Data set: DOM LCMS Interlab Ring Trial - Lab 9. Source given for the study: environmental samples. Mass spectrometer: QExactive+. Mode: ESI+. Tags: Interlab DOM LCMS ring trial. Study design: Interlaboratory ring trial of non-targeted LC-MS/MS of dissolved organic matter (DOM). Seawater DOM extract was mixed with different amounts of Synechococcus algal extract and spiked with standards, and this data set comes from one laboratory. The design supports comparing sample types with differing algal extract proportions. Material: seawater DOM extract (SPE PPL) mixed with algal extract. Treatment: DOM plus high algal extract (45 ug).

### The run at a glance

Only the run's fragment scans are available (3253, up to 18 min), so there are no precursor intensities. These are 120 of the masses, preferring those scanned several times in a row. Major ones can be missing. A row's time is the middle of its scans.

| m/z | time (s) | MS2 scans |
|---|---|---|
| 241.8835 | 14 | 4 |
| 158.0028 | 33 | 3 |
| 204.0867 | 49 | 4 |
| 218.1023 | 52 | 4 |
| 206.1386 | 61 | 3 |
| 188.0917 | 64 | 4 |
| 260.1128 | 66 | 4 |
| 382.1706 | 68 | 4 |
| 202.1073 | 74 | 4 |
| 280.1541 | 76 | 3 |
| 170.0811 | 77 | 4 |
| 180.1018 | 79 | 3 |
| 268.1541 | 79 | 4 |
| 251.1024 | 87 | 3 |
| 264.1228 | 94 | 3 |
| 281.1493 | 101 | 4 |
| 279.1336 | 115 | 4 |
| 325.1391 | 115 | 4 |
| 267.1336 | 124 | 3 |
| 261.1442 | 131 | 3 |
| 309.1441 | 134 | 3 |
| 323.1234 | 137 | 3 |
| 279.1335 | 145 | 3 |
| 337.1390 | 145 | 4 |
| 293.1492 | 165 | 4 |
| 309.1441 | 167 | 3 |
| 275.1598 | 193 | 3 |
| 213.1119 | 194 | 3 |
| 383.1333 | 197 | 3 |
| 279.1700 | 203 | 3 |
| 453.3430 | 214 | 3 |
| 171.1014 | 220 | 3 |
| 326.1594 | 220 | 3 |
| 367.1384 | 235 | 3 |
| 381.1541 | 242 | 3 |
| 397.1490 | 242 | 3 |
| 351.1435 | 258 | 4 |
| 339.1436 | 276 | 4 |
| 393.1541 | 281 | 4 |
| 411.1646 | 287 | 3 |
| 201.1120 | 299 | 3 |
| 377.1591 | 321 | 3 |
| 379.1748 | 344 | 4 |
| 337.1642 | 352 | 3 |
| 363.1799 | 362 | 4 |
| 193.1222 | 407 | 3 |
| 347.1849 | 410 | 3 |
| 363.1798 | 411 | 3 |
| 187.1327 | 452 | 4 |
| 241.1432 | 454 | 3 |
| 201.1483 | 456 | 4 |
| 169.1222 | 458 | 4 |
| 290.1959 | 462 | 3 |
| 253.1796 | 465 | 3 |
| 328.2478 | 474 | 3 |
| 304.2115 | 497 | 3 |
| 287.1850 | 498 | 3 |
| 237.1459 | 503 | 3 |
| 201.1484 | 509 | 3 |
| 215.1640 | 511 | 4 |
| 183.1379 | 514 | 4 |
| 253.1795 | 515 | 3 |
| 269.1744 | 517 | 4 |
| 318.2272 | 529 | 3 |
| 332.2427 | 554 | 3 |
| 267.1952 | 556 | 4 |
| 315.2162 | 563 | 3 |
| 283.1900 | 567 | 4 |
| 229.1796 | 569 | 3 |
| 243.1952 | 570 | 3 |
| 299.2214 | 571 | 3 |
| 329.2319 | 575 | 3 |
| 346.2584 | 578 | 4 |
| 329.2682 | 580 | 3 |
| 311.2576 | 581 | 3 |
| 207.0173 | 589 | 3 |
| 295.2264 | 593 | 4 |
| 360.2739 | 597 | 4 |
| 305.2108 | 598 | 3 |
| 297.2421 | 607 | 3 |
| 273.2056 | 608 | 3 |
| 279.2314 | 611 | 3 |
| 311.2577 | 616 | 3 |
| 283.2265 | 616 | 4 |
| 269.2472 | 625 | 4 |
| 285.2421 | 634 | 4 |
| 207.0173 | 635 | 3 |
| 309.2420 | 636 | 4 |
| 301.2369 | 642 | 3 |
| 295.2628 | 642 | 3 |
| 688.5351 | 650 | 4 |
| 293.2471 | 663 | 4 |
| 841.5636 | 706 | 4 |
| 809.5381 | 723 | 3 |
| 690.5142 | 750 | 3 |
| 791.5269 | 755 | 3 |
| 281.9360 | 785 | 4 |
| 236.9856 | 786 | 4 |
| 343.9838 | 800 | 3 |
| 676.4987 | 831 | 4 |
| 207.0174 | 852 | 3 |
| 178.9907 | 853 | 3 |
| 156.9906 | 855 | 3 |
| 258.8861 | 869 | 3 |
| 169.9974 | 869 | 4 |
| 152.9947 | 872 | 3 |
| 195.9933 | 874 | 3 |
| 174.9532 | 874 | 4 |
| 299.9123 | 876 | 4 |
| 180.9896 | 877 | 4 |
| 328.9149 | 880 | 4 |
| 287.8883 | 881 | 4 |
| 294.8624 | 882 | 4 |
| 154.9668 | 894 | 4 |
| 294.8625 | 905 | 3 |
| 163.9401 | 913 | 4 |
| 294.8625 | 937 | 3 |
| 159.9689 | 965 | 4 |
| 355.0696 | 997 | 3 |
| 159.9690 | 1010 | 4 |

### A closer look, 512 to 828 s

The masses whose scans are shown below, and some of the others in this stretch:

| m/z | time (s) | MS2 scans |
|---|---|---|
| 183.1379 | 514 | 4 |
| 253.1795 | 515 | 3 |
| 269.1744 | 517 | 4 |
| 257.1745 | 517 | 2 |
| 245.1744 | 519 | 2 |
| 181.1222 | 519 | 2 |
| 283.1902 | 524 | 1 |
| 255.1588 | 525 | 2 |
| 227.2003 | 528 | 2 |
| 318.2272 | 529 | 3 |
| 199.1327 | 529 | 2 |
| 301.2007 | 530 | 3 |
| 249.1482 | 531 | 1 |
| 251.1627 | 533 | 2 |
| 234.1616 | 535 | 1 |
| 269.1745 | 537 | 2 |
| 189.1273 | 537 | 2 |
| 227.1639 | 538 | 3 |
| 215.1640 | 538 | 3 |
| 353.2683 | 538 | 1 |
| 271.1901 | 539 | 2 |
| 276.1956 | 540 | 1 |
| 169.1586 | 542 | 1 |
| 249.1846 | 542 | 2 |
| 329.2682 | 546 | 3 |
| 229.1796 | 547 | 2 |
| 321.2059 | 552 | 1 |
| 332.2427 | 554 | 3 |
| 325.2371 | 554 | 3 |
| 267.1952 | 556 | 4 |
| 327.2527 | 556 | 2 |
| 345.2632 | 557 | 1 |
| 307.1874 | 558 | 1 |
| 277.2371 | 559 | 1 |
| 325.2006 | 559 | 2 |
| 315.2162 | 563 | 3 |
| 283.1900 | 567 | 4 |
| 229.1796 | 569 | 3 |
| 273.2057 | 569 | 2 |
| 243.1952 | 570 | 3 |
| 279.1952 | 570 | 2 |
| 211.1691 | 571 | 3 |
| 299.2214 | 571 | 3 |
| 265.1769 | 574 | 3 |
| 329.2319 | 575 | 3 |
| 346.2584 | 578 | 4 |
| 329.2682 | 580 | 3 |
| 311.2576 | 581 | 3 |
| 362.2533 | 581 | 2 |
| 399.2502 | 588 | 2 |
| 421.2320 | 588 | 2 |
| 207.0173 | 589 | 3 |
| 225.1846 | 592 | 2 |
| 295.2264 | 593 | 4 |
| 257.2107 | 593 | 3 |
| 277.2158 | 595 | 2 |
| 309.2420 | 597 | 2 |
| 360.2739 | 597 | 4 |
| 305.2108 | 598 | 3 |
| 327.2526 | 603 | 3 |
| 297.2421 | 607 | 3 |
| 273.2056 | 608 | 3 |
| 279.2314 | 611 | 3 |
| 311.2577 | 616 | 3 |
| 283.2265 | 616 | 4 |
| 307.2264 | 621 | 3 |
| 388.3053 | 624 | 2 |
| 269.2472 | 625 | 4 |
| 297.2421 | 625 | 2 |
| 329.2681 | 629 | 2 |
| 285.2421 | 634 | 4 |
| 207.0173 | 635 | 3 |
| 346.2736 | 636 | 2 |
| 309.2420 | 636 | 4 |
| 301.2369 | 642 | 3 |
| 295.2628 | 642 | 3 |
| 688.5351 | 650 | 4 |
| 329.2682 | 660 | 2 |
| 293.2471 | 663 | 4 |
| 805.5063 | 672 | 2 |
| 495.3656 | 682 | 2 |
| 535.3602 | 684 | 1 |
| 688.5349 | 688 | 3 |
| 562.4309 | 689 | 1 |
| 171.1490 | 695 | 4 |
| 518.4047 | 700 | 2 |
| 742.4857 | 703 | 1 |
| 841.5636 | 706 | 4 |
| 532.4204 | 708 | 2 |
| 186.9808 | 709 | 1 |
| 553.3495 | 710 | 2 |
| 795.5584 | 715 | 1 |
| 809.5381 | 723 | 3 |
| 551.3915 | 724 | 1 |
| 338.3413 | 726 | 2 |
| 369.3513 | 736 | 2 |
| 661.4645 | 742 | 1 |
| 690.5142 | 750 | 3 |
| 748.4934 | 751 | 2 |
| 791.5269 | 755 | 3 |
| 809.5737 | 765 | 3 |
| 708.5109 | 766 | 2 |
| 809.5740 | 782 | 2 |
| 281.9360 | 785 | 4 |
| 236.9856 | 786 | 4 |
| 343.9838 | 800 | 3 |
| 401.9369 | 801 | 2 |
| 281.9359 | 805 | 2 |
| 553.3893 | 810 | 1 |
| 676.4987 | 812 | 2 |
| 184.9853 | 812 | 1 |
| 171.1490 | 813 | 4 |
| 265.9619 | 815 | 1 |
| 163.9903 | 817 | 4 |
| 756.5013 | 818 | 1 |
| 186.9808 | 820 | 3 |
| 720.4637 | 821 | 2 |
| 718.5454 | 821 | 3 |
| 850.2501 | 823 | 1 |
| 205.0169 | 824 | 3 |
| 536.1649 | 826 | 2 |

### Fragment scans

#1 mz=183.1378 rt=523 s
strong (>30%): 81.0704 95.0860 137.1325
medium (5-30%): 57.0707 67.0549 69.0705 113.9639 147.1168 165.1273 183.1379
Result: Ion C11H19O2+, likely [M+H]+ of C11H18O2; structure open.
Fragment ions:
m/z 183.1379 precursor
m/z 165.1273 C11H17O+ (loss of H2O)
m/z 147.1168 C11H15+ (loss of 2 H2O)
m/z 137.1325 C10H17+ (loss of CH2O2)
m/z 95.0860 C7H11+ (loss of C4H8O2)
m/z 81.0704 C6H9+ (loss of C5H10O2)
m/z 69.0705 C5H9+ (loss of C6H10O2)
m/z 67.0549 C5H7+ (loss of C6H12O2)
m/z 57.0707 C4H9+ (loss of C7H10O2)

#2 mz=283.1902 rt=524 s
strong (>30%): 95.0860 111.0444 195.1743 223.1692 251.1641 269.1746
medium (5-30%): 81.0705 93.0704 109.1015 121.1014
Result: Ion C16H27O4+, likely [M+H]+ of C16H26O4; structure open.
Fragment ions:
m/z 269.1746 C15H25O4+ (loss of CH2)
m/z 251.1641 C15H23O3+ (loss of CH4O)
m/z 223.1692 C14H23O2+ (loss of C2H4O2)
m/z 195.1743 C13H23O+ (loss of C3H4O3)
m/z 121.1014 C9H13+ (loss of C7H14O4)
m/z 111.0444 C6H7O2+ (loss of C10H20O2)
m/z 109.1015 C8H13+ (loss of C8H14O4)
m/z 95.0860 C7H11+ (loss of C9H16O4)
m/z 93.0704 C7H9+ (loss of C9H18O4)
m/z 81.0705 C6H9+

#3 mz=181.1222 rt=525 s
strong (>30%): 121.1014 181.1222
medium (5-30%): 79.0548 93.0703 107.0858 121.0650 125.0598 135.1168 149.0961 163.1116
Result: Ion C11H17O2+, likely [M+H]+ of C11H16O2; structure open.
Fragment ions:
m/z 181.1222 precursor
m/z 163.1116 C11H15O+ (loss of H2O)
m/z 149.0961 C10H13O+ (loss of CH4O)
m/z 135.1168 C10H15+ (loss of CH2O2)
m/z 125.0598 C7H9O2+ (loss of C4H8)
m/z 121.1014 C9H13+ (loss of C2H4O2)
m/z 121.0650 C8H9O+ (loss of C3H8O)
m/z 107.0858 C8H11+ (loss of C3H6O2)
m/z 93.0703 C7H9+ (loss of C4H8O2)
m/z 79.0548 C6H7+ (loss of C5H10O2)

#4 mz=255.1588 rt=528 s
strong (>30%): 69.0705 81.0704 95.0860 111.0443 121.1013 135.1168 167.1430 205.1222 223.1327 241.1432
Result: The ion is C14H23O4+. May be an in-source fragment.
Fragment ions:
m/z 241.1432 C13H21O4+ (loss of CH2)
m/z 223.1327 C13H19O3+ (loss of CH4O)
m/z 205.1222 C13H17O2+
m/z 167.1430 C11H19O+ (loss of C3H4O3)
m/z 135.1168 C10H15+ (loss of C4H8O4)
m/z 121.1013 C9H13+ (loss of C5H10O4)
m/z 111.0443 C6H7O2+ (loss of C8H16O2)
m/z 95.0860 C7H11+ (loss of C7H12O4)
m/z 81.0704 C6H9+ (loss of C8H14O4)
m/z 69.0705 C5H9+ (loss of C9H14O4)

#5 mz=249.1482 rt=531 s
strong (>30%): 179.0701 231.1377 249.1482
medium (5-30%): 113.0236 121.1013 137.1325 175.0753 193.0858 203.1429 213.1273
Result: Ion C15H21O3+, likely [M+H]+ of C15H20O3; structure open.
Fragment ions:
m/z 249.1482 precursor
m/z 231.1377 C15H19O2+ (loss of H2O)
m/z 213.1273 C15H17O+ (loss of 2 H2O)
m/z 203.1429 C14H19O+ (loss of CH2O2)
m/z 193.0858 C11H13O3+ (loss of C4H8)
m/z 179.0701 C10H11O3+ (loss of C5H10)
m/z 175.0753 C11H11O2+ (loss of C4H10O)
m/z 137.1325 C10H17+ (loss of C5H4O3)
m/z 121.1013 C9H13+ (loss of C6H8O3)
m/z 113.0236 C5H5O3+ (loss of C10H16)

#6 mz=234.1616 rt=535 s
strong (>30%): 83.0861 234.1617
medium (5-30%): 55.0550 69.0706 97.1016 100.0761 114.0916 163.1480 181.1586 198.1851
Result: [M+H]+ of C12H24ClNO; a weak lead is 12-chlorododecanamide, NC(=O)CCCCCCCCCCCCl or something close to it.
Fragment ions:
m/z 234.1617 precursor
m/z 198.1851 C12H24NO+ (loss of HCl)
m/z 114.0916 C6H12NO+ (loss of C6H13Cl)
m/z 100.0761 C5H10NO+ (loss of C7H15Cl)
m/z 97.1016 C7H13+ (loss of C5H12ClNO)
m/z 83.0861 C6H11+ (loss of C6H14ClNO)
m/z 69.0706 C5H9+ (loss of C7H16ClNO)
m/z 55.0550 C4H7+ (loss of C8H18ClNO)

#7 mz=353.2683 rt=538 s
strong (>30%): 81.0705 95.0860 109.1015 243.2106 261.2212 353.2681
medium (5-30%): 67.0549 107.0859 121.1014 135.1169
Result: Tentatively the lipid MG 18:3 (C21H36O4, [M+H]+).
Fragment ions:
m/z 353.2681 precursor
m/z 261.2212 C18H29O+ (loss of C3H8O3)
m/z 243.2106 C18H27+
m/z 135.1169 C10H15+
m/z 121.1014 C9H13+
m/z 109.1015 C8H13+
m/z 107.0859 C8H11+
m/z 95.0860 C7H11+
m/z 81.0705 C6H9+
m/z 67.0549 C5H7+

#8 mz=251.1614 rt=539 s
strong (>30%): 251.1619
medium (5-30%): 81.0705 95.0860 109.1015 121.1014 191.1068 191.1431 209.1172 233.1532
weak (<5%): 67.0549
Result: Ion C13H24NaO3+, likely [M+Na]+ of C13H24O3; structure open. This ion alone may not settle the call.
Fragment ions:
m/z 251.1619 precursor
m/z 191.1431 C13H19O+
m/z 121.1014 C9H13+
m/z 109.1015 C8H13+ (loss of C5H11NaO3)
m/z 95.0860 C7H11+ (loss of C6H13NaO3)
m/z 81.0705 C6H9+ (loss of C7H15NaO3)
m/z 67.0549 C5H7+ (loss of C8H17NaO3)

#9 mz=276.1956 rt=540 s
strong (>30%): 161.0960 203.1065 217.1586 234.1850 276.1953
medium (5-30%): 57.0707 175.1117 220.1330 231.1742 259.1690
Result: Ion C17H26NO2+, likely [M+H]+ of C17H25NO2; structure open.
Fragment ions:
m/z 276.1953 precursor
m/z 259.1690 C17H23O2+ (loss of NH3)
m/z 234.1850 C15H24NO+ (loss of C2H2O)
m/z 231.1742 C16H23O+ (loss of CH3NO)
m/z 220.1330 C13H18NO2+ (loss of C4H8)
m/z 217.1586 C15H21O+ (loss of C2H5NO)
m/z 203.1065 C13H15O2+ (loss of C4H11N)
m/z 175.1117 C12H15O+ (loss of C5H11NO)
m/z 161.0960 C11H13O+ (loss of C6H13NO)
m/z 57.0707 C4H9+

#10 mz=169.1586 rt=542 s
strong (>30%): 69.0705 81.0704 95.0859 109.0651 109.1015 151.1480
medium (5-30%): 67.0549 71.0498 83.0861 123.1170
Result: Ion C11H21O+, likely [M+H]+ of C11H20O; structure open.
Candidates for C11H20O [M+H]+, with the chance of each:
4,8-Dimethylnona-3,7-dien-2-ol, CC(C)=CCCC(C)=CC(C)O 0.09
5,7-dimethylnon-5-en-2-one, CCC(C)C=C(C)CCC(C)=O 0.07
6,8-dimethylnon-5-en-2-one, CC(=O)CCC=C(C)CC(C)C 0.06
5-methyldec-5-en-2-one, CCCCC=C(C)CCC(C)=O 0.06
something else 0.72
Fragment ions:
m/z 151.1480 C11H19+ (loss of H2O)
m/z 123.1170 C9H15+ (loss of C2H6O)
m/z 109.1015 C8H13+ (loss of C3H8O)
m/z 95.0859 C7H11+ (loss of C4H10O)
m/z 83.0861 C6H11+ (loss of C5H10O)
m/z 81.0704 C6H9+ (loss of C5H12O)
m/z 71.0498 C4H7O+ (loss of C7H14)
m/z 69.0705 C5H9+ (loss of C6H12O)
m/z 67.0549 C5H7+ (loss of C6H14O)

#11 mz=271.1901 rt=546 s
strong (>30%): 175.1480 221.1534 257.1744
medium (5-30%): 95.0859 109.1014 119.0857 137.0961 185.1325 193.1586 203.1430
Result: Tentatively the lipid FA 14:2;O2 methyl ester (C15H26O4, [M+H]+).
Fragment ions:
m/z 257.1744 C14H25O4+ (loss of CH2)
m/z 221.1534 C14H21O2+
m/z 203.1430 C14H19O+
m/z 193.1586 C13H21O+ (loss of C2H6O3)
m/z 185.1325 C14H17+
m/z 175.1480 C13H19+
m/z 137.0961 C9H13O+ (loss of C6H14O3)
m/z 119.0857 C9H11+
m/z 109.1014 C8H13+ (loss of C7H14O4)
m/z 95.0859 C7H11+ (loss of C8H16O4)

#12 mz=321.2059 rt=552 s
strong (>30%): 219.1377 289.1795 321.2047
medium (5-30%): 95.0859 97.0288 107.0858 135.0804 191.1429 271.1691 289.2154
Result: Neutral losses: CH4O to 289.1795. Fragments with one fitting formula: 135.0804 C9H11O+, 107.0858 C8H11+, 97.0288 C5H5O2+, 95.0859 C7H11+. No formula scored well. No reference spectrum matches.

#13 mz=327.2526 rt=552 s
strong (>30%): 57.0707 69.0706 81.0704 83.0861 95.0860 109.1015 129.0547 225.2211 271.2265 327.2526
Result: Tentatively the lipid MG 16:2 (C19H34O4, [M+H]+).
Fragment ions:
m/z 327.2526 precursor
m/z 271.2265 C16H31O3+ (loss of C3H4O)
m/z 225.2211 C15H29O+ (loss of C4H6O3)
m/z 129.0547 C6H9O3+ (loss of C13H26O)
m/z 109.1015 C8H13+
m/z 95.0860 C7H11+
m/z 83.0861 C6H11+
m/z 81.0704 C6H9+
m/z 69.0706 C5H9+
m/z 57.0707 C4H9+

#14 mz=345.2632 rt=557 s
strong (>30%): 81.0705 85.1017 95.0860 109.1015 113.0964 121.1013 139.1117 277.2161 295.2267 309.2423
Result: Tentatively the lipid FA 18:1;O3 methyl ester (C19H36O5, [M+H]+).
Fragment ions:
m/z 309.2423 C19H33O3+ (loss of 2 H2O)
m/z 295.2267 C18H31O3+
m/z 277.2161 C18H29O2+
m/z 139.1117 C9H15O+
m/z 121.1013 C9H13+
m/z 113.0964 C7H13O+
m/z 109.1015 C8H13+
m/z 95.0860 C7H11+
m/z 85.1017 C6H13+
m/z 81.0705 C6H9+

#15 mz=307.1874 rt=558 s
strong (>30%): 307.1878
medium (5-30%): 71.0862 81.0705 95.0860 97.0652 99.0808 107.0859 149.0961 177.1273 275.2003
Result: Ion C16H28NaO4+, likely [M+Na]+ of C16H28O4; structure open. This ion alone may not settle the call.
Fragment ions:
m/z 307.1878 precursor
m/z 177.1273 C12H17O+
m/z 149.0961 C10H13O+
m/z 107.0859 C8H11+
m/z 99.0808 C6H11O+
m/z 97.0652 C6H9O+
m/z 95.0860 C7H11+
m/z 81.0705 C6H9+
m/z 71.0862 C5H11+

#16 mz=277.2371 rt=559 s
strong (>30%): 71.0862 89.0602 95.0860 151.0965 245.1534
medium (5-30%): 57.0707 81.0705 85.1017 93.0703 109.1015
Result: [M+H]+ of C15H32O4; best candidate, uncertain: 2-[2-(2-nonoxyethoxy)ethoxy]ethanol, CCCCCCCCCOCCOCCOCCO. Class: Organooxygen compounds.
Candidates for C15H32O4 [M+H]+, with the chance of each:
2-[2-(2-nonoxyethoxy)ethoxy]ethanol, CCCCCCCCCOCCOCCOCCO 0.56
something else 0.44
Fragment ions:
m/z 151.0965 C6H15O4+ (loss of C9H18)
m/z 109.1015 C8H13+
m/z 95.0860 C7H11+
m/z 93.0703 C7H9+
m/z 85.1017 C6H13+ (loss of C9H20O4)
m/z 81.0705 C6H9+
m/z 71.0862 C5H11+
m/z 57.0707 C4H9+

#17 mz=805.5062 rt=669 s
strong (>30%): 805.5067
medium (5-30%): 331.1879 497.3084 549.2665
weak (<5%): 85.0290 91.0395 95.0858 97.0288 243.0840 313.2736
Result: Ion C43H74NaO12+, likely [M+Na]+ of C43H74O12; structure open.
Fragment ions:
m/z 805.5067 precursor
m/z 497.3084 C25H46NaO8+
m/z 331.1879 C18H28NaO4+
m/z 313.2736 C19H37O3+
m/z 243.0840 C9H16NaO6+
m/z 97.0288 C5H5O2+
m/z 95.0858 C7H11+
m/z 91.0395 C3H7O3+
m/z 85.0290 C4H5O2+

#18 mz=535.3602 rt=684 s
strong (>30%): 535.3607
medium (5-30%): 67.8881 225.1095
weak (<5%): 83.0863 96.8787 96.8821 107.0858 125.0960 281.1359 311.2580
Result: Ion C29H52NaO7+, likely [M+Na]+ of C29H52O7; structure open. Class: Glycerolipids. This ion alone may not settle the call.
Fragment ions:
m/z 535.3607 precursor
m/z 311.2580 C19H35O3+
m/z 281.1359 C13H22NaO5+
m/z 225.1095 C10H18NaO4+
m/z 125.0960 C8H13O+
m/z 107.0858 C8H11+
m/z 83.0863 C6H11+

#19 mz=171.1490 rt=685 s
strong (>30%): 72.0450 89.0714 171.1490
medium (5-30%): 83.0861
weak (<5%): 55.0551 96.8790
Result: Ion C9H19N2O+, likely [M+H]+ of C9H18N2O; structure open.
Candidates for C9H18N2O [M+H]+, with the chance of each:
3-Cyclohexyl-1,1-dimethylurea, CN(C)C(=O)NC1CCCCC1 0.28
something else 0.72
Fragment ions:
m/z 171.1490 precursor
m/z 89.0714 C3H9N2O+ (loss of C6H10)
m/z 83.0861 C6H11+ (loss of C3H8N2O)
m/z 72.0450 C3H6NO+ (loss of C6H13N)

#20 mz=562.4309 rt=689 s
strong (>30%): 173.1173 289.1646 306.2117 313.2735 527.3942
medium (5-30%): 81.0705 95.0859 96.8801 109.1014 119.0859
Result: Ion C30H60NO8+, likely [M+NH4]+ of C30H56O8; structure open.
Fragment ions:
m/z 527.3942 C30H55O7+ (loss of H2O + NH3)
m/z 289.1646 C14H25O6+
m/z 173.1173 C9H17O3+
m/z 119.0859 C9H11+
m/z 109.1014 C8H13+
m/z 95.0859 C7H11+
m/z 81.0705 C6H9+

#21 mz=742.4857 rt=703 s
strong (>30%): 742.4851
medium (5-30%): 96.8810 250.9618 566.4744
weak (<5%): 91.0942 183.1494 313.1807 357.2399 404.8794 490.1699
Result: Best ion formula, uncertain: C38H73KNO10+. This ion alone may not settle the call.

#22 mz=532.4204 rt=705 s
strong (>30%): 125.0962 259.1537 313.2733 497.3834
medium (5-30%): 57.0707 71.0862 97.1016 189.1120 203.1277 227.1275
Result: Ion C29H58NO7+, likely [M+NH4]+ of C29H54O7; structure open. Class: Glycerolipids.
Candidates for C29H54O7 [M+NH4]+, with the chance of each:
CCCCCCCCCCCCCCCC(=O)OCC(CO)OC(=O)CCCCCCCC(=O)OC (in silico) 0.05
CCCCCCCCCCCCCCCC(=O)OC(CO)COC(=O)CCCCCCCC(=O)OC (in silico) 0.05
something else 0.90
Fragment ions:
m/z 497.3834 C29H53O6+ (loss of H2O + NH3)
m/z 259.1537 C13H23O5+
m/z 227.1275 C12H19O4+
m/z 203.1277 C10H19O4+
m/z 189.1120 C9H17O4+
m/z 125.0962 C8H13O+
m/z 97.1016 C7H13+
m/z 71.0862 C5H11+
m/z 57.0707 C4H9+

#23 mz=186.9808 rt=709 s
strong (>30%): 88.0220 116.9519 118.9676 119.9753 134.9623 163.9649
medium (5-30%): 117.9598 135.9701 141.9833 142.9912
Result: Likely inorganic or metal-containing ion.

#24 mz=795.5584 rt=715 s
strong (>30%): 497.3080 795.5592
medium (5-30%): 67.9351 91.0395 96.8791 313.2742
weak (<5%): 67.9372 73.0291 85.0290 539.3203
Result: Ion C43H80NaO11+, likely [M+Na]+ of C43H80O11; structure open.

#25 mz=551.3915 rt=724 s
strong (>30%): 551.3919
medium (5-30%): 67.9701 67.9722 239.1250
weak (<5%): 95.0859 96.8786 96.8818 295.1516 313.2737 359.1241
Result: Fragments with one fitting formula: 95.0859 C7H11+. No formula scored well. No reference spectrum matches.

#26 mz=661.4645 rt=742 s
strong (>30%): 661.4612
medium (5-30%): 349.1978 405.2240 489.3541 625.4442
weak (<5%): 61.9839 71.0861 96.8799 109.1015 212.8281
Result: Fragments with one fitting formula: 109.1015 C8H13+, 71.0861 C5H11+. No formula scored well. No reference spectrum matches.

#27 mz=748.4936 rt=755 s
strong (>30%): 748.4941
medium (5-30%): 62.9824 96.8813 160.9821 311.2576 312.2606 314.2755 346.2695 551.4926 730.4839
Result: No formula scored well. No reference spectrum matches.

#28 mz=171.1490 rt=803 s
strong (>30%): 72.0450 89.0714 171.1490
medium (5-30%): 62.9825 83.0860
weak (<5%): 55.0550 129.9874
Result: Ion C9H19N2O+, likely [M+H]+ of C9H18N2O; structure open.
Candidates for C9H18N2O [M+H]+, with the chance of each:
3-Cyclohexyl-1,1-dimethylurea, CN(C)C(=O)NC1CCCCC1 0.28
something else 0.72
Fragment ions:
m/z 171.1490 precursor
m/z 89.0714 C3H9N2O+ (loss of C6H10)
m/z 83.0860 C6H11+ (loss of C3H8N2O)
m/z 72.0450 C3H6NO+ (loss of C6H13N)
m/z 55.0550 C4H7+ (loss of C5H12N2O)

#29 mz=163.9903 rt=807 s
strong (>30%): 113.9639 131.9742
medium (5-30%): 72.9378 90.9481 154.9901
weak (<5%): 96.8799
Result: Likely inorganic or metal-containing ion.

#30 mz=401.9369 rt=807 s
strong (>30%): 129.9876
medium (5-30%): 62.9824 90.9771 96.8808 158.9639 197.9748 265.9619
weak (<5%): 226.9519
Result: Likely inorganic or metal-containing ion.

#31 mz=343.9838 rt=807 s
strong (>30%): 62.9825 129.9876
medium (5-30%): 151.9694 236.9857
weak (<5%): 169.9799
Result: Likely inorganic or metal-containing ion.

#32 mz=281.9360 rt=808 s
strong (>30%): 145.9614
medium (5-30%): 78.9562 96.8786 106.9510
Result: Likely inorganic or metal-containing ion.

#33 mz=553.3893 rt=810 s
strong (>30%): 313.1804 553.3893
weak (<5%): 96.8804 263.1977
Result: The ion is C30H58NaO5S+. This ion alone may not settle the call.

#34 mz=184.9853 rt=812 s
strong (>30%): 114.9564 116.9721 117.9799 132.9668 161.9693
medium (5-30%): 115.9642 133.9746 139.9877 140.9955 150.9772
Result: Likely inorganic or metal-containing ion.

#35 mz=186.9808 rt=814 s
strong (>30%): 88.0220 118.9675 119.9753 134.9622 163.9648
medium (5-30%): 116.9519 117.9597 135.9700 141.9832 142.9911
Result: Likely inorganic or metal-containing ion.

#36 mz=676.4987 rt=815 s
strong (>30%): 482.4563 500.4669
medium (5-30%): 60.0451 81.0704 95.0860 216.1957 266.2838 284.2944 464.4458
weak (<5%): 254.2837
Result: Ion C36H70NO10+, likely [M+H]+ of C36H69NO10; structure open.

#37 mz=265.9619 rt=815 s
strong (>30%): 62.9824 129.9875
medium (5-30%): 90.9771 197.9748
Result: Likely inorganic or metal-containing ion.

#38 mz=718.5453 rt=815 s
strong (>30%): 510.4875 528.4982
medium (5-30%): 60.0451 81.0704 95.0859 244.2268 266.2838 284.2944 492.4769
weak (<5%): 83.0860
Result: The ion is C39H76NO10+.

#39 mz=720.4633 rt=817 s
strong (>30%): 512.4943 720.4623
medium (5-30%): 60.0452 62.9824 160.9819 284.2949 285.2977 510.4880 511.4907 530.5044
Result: No formula scored well. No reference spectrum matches.

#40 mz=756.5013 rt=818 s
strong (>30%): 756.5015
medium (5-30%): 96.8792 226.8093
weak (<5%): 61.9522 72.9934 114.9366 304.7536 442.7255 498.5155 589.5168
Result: The ion is C39H75KNO10+. This ion alone may not settle the call.

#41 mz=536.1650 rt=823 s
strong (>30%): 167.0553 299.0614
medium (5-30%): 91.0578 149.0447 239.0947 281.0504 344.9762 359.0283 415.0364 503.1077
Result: Likely siloxane background ion.

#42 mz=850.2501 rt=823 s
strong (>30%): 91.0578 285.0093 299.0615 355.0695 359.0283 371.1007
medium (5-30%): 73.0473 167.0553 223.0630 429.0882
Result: Likely siloxane background ion.

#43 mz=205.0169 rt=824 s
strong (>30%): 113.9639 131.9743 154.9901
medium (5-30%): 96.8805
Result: Likely inorganic or metal-containing ion.

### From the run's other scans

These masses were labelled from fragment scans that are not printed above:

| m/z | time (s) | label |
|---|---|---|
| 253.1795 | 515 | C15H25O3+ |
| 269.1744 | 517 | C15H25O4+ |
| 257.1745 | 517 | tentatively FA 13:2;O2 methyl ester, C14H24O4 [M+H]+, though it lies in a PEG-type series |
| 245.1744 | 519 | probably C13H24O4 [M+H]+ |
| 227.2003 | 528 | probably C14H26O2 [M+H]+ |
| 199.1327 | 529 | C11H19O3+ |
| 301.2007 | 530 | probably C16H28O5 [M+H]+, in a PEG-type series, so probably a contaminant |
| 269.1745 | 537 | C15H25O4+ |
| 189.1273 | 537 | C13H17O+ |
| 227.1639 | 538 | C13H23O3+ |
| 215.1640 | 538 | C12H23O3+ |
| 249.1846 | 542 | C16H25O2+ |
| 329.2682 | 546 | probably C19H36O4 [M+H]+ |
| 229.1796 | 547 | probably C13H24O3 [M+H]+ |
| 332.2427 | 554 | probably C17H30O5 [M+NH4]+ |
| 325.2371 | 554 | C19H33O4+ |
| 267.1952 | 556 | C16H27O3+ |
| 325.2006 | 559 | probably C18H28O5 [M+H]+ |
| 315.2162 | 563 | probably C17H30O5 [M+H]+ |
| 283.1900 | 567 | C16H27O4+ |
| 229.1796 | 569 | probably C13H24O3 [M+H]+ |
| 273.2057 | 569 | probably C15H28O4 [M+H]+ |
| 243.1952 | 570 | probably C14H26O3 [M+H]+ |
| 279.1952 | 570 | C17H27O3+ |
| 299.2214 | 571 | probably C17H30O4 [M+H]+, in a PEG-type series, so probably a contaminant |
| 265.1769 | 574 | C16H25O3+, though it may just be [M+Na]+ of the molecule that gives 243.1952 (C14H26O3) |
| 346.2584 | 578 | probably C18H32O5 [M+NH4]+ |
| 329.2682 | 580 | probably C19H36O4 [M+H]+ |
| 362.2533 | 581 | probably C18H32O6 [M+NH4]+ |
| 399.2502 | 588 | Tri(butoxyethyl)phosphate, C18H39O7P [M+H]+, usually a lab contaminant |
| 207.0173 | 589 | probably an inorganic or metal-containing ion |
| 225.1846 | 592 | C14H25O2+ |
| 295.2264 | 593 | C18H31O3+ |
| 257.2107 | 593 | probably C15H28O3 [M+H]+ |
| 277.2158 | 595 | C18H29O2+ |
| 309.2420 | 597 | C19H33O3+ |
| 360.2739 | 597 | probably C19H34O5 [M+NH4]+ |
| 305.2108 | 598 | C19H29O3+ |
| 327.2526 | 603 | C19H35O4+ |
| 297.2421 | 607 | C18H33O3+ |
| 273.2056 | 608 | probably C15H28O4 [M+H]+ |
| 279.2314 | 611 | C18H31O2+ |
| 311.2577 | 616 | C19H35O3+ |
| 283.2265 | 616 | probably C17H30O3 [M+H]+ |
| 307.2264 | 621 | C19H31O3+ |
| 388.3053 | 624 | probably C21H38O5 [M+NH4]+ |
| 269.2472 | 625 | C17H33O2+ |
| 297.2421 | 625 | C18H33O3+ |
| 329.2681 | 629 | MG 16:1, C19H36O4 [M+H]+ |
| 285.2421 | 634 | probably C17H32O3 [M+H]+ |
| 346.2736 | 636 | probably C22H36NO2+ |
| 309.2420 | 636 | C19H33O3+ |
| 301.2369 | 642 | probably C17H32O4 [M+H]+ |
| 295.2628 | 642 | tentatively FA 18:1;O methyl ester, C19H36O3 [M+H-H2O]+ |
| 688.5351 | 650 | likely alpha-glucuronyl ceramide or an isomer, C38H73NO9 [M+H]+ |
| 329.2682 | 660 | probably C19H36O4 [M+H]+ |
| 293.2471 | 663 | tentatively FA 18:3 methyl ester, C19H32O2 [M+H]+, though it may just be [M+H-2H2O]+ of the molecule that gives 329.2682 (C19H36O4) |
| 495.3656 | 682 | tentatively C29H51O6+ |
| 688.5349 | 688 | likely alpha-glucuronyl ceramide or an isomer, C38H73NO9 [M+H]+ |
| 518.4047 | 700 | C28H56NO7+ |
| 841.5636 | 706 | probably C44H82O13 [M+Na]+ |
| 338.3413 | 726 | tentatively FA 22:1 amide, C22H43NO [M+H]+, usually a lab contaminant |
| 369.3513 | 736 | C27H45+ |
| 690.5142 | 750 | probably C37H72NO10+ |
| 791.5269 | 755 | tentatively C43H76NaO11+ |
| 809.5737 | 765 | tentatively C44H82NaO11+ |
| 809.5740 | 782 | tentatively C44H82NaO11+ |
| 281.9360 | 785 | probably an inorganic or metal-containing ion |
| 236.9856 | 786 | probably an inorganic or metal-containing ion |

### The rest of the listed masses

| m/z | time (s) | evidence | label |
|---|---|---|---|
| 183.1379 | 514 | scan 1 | probably C11H18O2 [M+H]+ |
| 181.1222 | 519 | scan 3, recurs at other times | probably C11H16O2 [M+H]+ (perhaps background, or a peak's tail) |
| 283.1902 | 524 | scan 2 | probably C16H26O4 [M+H]+ |
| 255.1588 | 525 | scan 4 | C14H23O4+ |
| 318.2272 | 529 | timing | probably [M+NH4]+ of the molecule that gives 301.2007 (C16H28O5), in a PEG-type series, so probably a contaminant |
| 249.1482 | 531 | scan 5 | probably C15H20O3 [M+H]+ |
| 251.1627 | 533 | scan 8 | probably C13H24O3 [M+Na]+ |
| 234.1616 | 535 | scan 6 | tentatively 12-chlorododecanamide or an isomer, C12H24ClNO [M+H]+ |
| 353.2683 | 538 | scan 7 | tentatively MG 18:3, C21H36O4 [M+H]+ |
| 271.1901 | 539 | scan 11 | tentatively FA 14:2;O2 methyl ester, C15H26O4 [M+H]+ |
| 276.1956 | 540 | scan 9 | probably C17H25NO2 [M+H]+ |
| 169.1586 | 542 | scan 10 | probably C11H20O [M+H]+ |
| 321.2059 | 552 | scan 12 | unknown |
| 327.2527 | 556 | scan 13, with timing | tentatively MG 16:2, C19H34O4 [M+H]+, though it may just be [M+H-H2O]+ of the molecule that gives 345.2632 (tentatively FA 18:1;O3 methyl ester) |
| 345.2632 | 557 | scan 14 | tentatively FA 18:1;O3 methyl ester, C19H36O5 [M+H]+ |
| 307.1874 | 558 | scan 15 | probably C16H28O4 [M+Na]+ |
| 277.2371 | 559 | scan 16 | tentatively 2-[2-(2-nonoxyethoxy)ethoxy]ethanol, C15H32O4 [M+H]+, usually a lab contaminant |
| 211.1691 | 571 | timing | probably [M+H-H2O]+ of the molecule that gives 229.1796 (C13H24O3) |
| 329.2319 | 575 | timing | probably [M+H]+ of the molecule that gives 346.2584 (C18H32O5) |
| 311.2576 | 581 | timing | probably [M+H-H2O]+ of the molecule that gives 329.2682 (C19H36O4) |
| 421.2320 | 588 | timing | probably [M+Na]+ of the molecule that gives 399.2502 (Tri(butoxyethyl)phosphate), usually a lab contaminant |
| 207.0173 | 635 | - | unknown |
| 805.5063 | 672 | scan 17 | probably C43H74O12 [M+Na]+ |
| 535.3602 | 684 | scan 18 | probably C29H52O7 [M+Na]+ |
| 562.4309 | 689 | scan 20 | probably C30H56O8 [M+NH4]+ |
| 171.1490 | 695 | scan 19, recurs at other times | probably C9H18N2O [M+H]+ (perhaps background, or a peak's tail) |
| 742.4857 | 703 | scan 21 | tentatively C38H73KNO10+ |
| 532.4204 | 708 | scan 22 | probably C29H54O7 [M+NH4]+ |
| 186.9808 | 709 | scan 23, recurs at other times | probably an inorganic or metal-containing ion (perhaps background, or a peak's tail) |
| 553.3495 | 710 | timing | probably [M+K]+ of the molecule that gives 532.4204 (C29H54O7) |
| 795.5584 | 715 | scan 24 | probably C43H80O11 [M+Na]+ |
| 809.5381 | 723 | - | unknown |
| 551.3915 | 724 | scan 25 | unknown |
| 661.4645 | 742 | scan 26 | unknown |
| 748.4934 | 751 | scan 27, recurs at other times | unknown (perhaps background, or a peak's tail) |
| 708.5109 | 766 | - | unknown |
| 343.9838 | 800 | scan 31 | probably an inorganic or metal-containing ion |
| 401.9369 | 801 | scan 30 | probably an inorganic or metal-containing ion |
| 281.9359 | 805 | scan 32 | probably an inorganic or metal-containing ion |
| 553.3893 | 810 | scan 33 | probably C30H58NaO5S+ |
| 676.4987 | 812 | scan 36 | probably C36H69NO10 [M+H]+ |
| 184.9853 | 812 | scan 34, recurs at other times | probably an inorganic or metal-containing ion (perhaps background, or a peak's tail) |
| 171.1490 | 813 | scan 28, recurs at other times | probably C9H18N2O [M+H]+ (perhaps background, or a peak's tail) |
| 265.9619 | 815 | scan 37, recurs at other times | probably an inorganic or metal-containing ion (perhaps background, or a peak's tail) |
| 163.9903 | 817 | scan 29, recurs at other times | probably an inorganic or metal-containing ion (perhaps background, or a peak's tail) |
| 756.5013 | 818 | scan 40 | probably C39H75KNO10+ |
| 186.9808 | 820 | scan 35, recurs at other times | probably an inorganic or metal-containing ion (perhaps background, or a peak's tail) |
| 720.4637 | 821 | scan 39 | unknown |
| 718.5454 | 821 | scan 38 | probably C39H76NO10+ |
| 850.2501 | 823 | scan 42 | probably a siloxane background ion |
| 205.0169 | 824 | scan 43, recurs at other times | probably an inorganic or metal-containing ion (perhaps background, or a peak's tail) |
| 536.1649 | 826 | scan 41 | probably a siloxane background ion |

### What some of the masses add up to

- At 530 s, 2 masses probably come from one molecule, C16H28O5, in a PEG-type series, so probably a contaminant: 301.2007 [M+H]+ and 318.2272 [M+NH4]+.
- At 569 s, 2 masses probably come from one molecule, C13H24O3: 229.1796 [M+H]+ and 211.1691 [M+H-H2O]+.
- At 578 s, 2 masses probably come from one molecule, C18H32O5: 346.2584 [M+NH4]+ and 329.2319 [M+H]+.
- At 580 s, 2 masses probably come from one molecule, C19H36O4: 329.2682 [M+H]+ and 311.2576 [M+H-H2O]+.
- At 588 s, 2 masses probably come from one molecule, Tri(butoxyethyl)phosphate (C18H39O7P), usually a lab contaminant: 399.2502 [M+H]+ and 421.2320 [M+Na]+.
- At 708 s, 2 masses probably come from one molecule, C29H54O7: 532.4204 [M+NH4]+ and 553.3495 [M+K]+.